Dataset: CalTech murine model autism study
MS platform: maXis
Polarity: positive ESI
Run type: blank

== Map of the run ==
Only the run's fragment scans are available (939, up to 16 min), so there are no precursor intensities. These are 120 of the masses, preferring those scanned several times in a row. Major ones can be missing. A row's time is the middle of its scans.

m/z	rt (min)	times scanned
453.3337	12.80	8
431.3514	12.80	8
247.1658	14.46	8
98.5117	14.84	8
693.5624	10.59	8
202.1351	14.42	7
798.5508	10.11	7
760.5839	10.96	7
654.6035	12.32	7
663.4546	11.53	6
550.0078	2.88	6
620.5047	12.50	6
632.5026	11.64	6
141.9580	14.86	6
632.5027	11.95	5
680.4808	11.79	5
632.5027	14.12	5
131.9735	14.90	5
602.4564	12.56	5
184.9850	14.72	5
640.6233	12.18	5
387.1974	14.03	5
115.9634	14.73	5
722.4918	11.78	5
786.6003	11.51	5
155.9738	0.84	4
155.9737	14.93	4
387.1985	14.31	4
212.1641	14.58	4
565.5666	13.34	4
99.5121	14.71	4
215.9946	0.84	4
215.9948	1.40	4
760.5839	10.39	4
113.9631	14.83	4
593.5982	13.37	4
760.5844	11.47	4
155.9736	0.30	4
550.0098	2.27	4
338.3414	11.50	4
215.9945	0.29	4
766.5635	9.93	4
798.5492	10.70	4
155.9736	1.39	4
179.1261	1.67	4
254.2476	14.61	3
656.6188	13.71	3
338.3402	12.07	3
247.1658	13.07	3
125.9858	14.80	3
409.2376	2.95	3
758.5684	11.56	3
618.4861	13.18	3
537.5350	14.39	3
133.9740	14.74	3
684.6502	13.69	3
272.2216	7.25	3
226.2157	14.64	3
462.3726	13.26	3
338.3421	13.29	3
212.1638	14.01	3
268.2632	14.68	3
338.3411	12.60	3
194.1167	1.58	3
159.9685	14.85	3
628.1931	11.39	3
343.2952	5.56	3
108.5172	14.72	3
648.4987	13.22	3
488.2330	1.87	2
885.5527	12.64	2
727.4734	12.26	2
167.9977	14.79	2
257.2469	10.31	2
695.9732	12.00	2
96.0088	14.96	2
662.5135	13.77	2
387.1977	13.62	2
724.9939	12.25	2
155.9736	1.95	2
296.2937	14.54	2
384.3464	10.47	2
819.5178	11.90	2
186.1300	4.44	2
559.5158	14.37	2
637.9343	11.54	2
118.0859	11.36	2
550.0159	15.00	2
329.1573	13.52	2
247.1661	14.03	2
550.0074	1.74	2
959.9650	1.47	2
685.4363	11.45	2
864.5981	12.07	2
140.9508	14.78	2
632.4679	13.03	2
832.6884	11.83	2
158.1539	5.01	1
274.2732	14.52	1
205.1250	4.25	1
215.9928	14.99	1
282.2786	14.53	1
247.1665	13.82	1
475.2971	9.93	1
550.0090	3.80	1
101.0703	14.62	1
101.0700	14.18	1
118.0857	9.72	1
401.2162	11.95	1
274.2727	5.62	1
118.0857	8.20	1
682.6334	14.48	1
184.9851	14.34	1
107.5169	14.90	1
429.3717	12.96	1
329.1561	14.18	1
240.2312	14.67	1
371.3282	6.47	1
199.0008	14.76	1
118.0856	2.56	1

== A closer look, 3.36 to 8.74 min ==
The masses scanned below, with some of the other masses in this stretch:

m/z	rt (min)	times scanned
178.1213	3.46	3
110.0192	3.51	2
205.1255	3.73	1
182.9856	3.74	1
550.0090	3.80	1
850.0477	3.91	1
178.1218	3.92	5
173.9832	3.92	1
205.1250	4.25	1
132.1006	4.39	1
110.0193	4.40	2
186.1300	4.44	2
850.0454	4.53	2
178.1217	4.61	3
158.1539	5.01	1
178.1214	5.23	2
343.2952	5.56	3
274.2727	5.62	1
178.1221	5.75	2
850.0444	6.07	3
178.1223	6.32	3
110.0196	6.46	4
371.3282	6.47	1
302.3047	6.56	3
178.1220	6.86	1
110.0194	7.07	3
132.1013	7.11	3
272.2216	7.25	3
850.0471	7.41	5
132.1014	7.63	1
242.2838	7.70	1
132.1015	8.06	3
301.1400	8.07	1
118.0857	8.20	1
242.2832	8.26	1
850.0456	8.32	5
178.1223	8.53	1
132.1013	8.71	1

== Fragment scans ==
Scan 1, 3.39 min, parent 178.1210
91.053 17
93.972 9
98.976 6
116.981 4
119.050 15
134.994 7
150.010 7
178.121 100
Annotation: Best ion formula, uncertain: C11H16NO+. A better scan would help confirm this.

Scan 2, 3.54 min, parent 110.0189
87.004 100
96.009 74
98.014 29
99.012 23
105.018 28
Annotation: Likely inorganic or metal-containing ion. A better scan would help confirm this.

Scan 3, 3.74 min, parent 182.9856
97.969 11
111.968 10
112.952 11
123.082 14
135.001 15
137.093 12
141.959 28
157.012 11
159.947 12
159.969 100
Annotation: Likely inorganic or metal-containing ion. A better scan would help confirm this.

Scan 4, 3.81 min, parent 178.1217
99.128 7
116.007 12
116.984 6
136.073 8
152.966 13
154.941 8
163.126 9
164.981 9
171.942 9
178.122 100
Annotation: Best ion formula, uncertain: C11H16NO+. A better scan would help confirm this.

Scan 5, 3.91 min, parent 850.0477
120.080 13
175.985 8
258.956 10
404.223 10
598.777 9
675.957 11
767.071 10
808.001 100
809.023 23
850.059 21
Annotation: Precursor loses C3H6 to 808.001. No confident formula. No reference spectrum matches.

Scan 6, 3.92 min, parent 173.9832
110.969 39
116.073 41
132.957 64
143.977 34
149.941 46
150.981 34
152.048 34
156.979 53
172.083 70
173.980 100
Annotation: Likely inorganic or metal-containing ion. A better scan would help confirm this.

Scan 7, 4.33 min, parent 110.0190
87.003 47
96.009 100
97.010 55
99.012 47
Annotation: Likely inorganic or metal-containing ion. A better scan would help confirm this.

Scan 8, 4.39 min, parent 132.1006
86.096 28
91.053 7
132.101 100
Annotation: Ion C6H14NO2+, likely [M+H]+ of C6H13NO2; structure open.
Peak assignments:
- 86.096 C5H12N+ (loss of CH2O2)
- 132.101 C6H14NO2+ (precursor)
Possible structures for C6H13NO2 [M+H]+ (probability):
- Leucine, CC(C)CC(N)C(=O)O 9%
- Isoleucine, CCC(C)C(N)C(=O)O 5%
- Norleucine, CCCCC(N)C(=O)O 4%
- other 82%

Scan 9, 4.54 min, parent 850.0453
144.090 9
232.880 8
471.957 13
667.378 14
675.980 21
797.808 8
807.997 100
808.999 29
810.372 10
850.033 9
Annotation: Precursor loses C3H6 to 807.997. No confident formula. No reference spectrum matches.

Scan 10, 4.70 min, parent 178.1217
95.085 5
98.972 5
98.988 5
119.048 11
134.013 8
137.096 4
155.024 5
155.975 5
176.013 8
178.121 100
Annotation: Best ion formula, uncertain: C11H16NO+. A better scan would help confirm this.

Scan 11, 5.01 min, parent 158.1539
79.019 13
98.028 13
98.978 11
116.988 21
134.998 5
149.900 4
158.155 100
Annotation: Best ion formula, uncertain: C9H20NO+.

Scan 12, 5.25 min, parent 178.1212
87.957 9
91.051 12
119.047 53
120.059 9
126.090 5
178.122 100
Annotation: Best ion formula, uncertain: C11H16NO+. A better scan would help confirm this.

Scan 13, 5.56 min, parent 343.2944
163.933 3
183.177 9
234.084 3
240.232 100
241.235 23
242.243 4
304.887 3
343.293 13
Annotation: Ion formula C19H39N2O3+; adduct and structure open. A better scan would help confirm this.
Peak assignments:
- 240.232 C15H30NO+
- 343.293 C19H39N2O3+ (precursor)

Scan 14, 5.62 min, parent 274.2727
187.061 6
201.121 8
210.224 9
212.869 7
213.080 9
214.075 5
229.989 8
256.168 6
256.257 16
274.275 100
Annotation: Best ion formula, uncertain: C16H36NO2+. A better scan would help confirm this.

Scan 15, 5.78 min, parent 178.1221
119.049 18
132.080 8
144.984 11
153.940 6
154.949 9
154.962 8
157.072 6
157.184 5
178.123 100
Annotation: Ion C11H16NO+, likely [M+H]+ of C11H15NO; structure open.

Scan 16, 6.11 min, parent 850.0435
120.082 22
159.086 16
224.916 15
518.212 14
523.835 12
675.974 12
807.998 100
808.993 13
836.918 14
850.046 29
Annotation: Precursor loses C3H6 to 807.998. No confident formula. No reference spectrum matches.

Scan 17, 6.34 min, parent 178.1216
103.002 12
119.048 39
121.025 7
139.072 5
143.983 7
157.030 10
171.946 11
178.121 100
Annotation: Ion formula C11H16NO+; adduct and structure open. A better scan would help confirm this.

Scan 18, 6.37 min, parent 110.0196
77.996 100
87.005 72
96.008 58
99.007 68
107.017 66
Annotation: Likely inorganic or metal-containing ion. A better scan would help confirm this.

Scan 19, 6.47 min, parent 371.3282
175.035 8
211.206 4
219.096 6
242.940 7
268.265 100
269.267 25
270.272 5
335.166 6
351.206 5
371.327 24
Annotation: Ion formula C21H43N2O3+; adduct and structure open. A better scan would help confirm this.
Peak assignments:
- 211.206 C14H27O+
- 268.265 C17H34NO+
- 371.327 C21H43N2O3+ (precursor)

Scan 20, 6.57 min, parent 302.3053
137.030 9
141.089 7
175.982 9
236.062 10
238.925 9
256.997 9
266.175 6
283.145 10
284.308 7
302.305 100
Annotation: Best ion formula, uncertain: C18H40NO2+.

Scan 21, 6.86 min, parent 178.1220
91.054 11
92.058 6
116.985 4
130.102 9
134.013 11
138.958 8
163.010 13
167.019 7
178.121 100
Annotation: Best ion formula, uncertain: C11H16NO+. A better scan would help confirm this.

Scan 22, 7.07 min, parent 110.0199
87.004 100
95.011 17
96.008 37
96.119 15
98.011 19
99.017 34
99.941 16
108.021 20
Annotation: Likely inorganic or metal-containing ion. A better scan would help confirm this.

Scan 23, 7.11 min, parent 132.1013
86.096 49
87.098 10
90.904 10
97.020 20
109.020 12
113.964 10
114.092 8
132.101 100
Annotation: Ion C6H14NO2+, likely [M+H]+ of C6H13NO2; structure open.

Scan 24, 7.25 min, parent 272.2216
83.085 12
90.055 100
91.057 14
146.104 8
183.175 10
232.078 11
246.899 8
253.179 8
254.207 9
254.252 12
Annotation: Formula candidates: C15H30NO3+ 0.65. Top candidate: [M+H]+ of C15H29NO3. If C15H30NO3+: peaks explained: 183.175 C12H23O+, 90.055 C3H8NO2+, 83.085 C6H11+. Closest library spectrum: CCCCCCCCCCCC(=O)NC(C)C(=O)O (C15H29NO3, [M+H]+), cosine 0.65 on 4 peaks; too weak to name it.

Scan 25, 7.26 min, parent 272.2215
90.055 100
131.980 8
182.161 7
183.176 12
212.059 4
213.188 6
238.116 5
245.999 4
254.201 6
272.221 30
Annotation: Ion C15H30NO3+, likely [M+H]+ of C15H29NO3; structure open.
Peak assignments:
- 90.055 C3H8NO2+
- 272.221 C15H30NO3+ (precursor)

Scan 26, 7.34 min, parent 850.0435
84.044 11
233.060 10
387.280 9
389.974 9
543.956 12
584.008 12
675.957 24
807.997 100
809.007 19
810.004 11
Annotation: Precursor loses C3H6 to 807.997. No confident formula. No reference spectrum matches.

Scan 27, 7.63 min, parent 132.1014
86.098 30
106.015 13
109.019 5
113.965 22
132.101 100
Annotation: Ion formula C6H14NO2+; adduct and structure open. A better scan would help confirm this.

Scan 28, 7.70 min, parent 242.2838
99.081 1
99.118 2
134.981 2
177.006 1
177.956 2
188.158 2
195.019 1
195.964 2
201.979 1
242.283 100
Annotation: Ion formula C16H36N+; adduct and structure open.

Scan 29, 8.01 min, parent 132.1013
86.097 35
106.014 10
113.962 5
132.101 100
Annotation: Ion C6H14NO2+, likely [M+H]+ of C6H13NO2; structure open. Likely class: Carboxylic acids and derivatives.
Peak assignments:
- 86.097 C5H12N+ (loss of CH2O2)
- 132.101 C6H14NO2+ (precursor)
Possible structures for C6H13NO2 [M+H]+ (probability):
- Isoleucine, CCC(C)C(N)C(=O)O 26%
- Leucine, CC(C)CC(N)C(=O)O 5%
- other 69%

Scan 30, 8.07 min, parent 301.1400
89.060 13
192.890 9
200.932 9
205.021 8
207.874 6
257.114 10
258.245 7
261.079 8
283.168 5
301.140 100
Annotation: Best ion formula, uncertain: C16H22NaO4+. A better scan would help confirm this.

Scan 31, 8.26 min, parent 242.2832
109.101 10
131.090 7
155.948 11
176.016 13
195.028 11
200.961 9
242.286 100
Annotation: Best ion formula, uncertain: C16H36N+. A better scan would help confirm this.

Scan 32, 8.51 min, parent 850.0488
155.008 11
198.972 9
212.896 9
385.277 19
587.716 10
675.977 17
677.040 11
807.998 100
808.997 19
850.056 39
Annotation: Precursor loses C3H6 to 807.998. No confident formula. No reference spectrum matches.

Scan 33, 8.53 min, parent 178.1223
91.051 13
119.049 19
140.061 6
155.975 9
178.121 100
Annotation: Ion formula C11H16NO+; adduct and structure open.

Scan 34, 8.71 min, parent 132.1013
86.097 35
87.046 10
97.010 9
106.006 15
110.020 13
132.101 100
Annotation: Ion C6H14NO2+, likely [M+H]+ of C6H13NO2; structure open.

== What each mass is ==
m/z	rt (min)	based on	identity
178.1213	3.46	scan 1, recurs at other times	tentatively C11H16NO+ (perhaps background, or a peak's tail)
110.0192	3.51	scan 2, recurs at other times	probably an inorganic or metal-containing ion (perhaps background, or a peak's tail)
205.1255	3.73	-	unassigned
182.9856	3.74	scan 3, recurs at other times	probably an inorganic or metal-containing ion (perhaps background, or a peak's tail)
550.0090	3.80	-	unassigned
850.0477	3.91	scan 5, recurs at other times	unassigned (perhaps background, or a peak's tail)
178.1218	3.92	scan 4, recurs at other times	tentatively C11H16NO+ (perhaps background, or a peak's tail)
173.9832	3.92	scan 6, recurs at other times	probably an inorganic or metal-containing ion (perhaps background, or a peak's tail)
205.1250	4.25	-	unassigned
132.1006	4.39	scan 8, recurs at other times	probably C6H13NO2 [M+H]+ (perhaps background, or a peak's tail)
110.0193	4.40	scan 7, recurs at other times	probably an inorganic or metal-containing ion (perhaps background, or a peak's tail)
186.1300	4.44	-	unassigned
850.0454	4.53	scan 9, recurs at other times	unassigned (perhaps background, or a peak's tail)
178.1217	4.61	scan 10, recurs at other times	tentatively C11H16NO+ (perhaps background, or a peak's tail)
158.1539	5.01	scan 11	tentatively C9H20NO+
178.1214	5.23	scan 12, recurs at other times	tentatively C11H16NO+ (perhaps background, or a peak's tail)
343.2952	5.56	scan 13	probably C19H39N2O3+
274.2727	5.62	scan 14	tentatively C16H36NO2+
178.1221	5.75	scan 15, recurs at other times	probably C11H15NO [M+H]+ (perhaps background, or a peak's tail)
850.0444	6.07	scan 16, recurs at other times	unassigned (perhaps background, or a peak's tail)
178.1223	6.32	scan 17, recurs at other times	probably C11H16NO+ (perhaps background, or a peak's tail)
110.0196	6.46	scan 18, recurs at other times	probably an inorganic or metal-containing ion (perhaps background, or a peak's tail)
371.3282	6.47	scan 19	probably C21H43N2O3+
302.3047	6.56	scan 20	tentatively C18H40NO2+
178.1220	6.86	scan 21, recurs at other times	tentatively C11H16NO+ (perhaps background, or a peak's tail)
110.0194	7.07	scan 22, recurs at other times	probably an inorganic or metal-containing ion (perhaps background, or a peak's tail)
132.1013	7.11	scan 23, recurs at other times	probably C6H13NO2 [M+H]+ (perhaps background, or a peak's tail)
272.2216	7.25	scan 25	probably C15H29NO3 [M+H]+
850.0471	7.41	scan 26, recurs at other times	unassigned (perhaps background, or a peak's tail)
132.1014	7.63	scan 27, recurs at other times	probably C6H14NO2+ (perhaps background, or a peak's tail)
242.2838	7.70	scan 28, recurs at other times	probably C16H36N+ (perhaps background, or a peak's tail)
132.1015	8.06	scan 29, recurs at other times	probably C6H13NO2 [M+H]+ (perhaps background, or a peak's tail)
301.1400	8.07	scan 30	tentatively C16H22NaO4+
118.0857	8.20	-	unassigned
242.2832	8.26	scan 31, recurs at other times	tentatively C16H36N+ (perhaps background, or a peak's tail)
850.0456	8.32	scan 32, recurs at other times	unassigned (perhaps background, or a peak's tail)
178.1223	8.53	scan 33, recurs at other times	probably C11H16NO+ (perhaps background, or a peak's tail)
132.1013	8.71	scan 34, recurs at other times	probably C6H13NO2 [M+H]+ (perhaps background, or a peak's tail)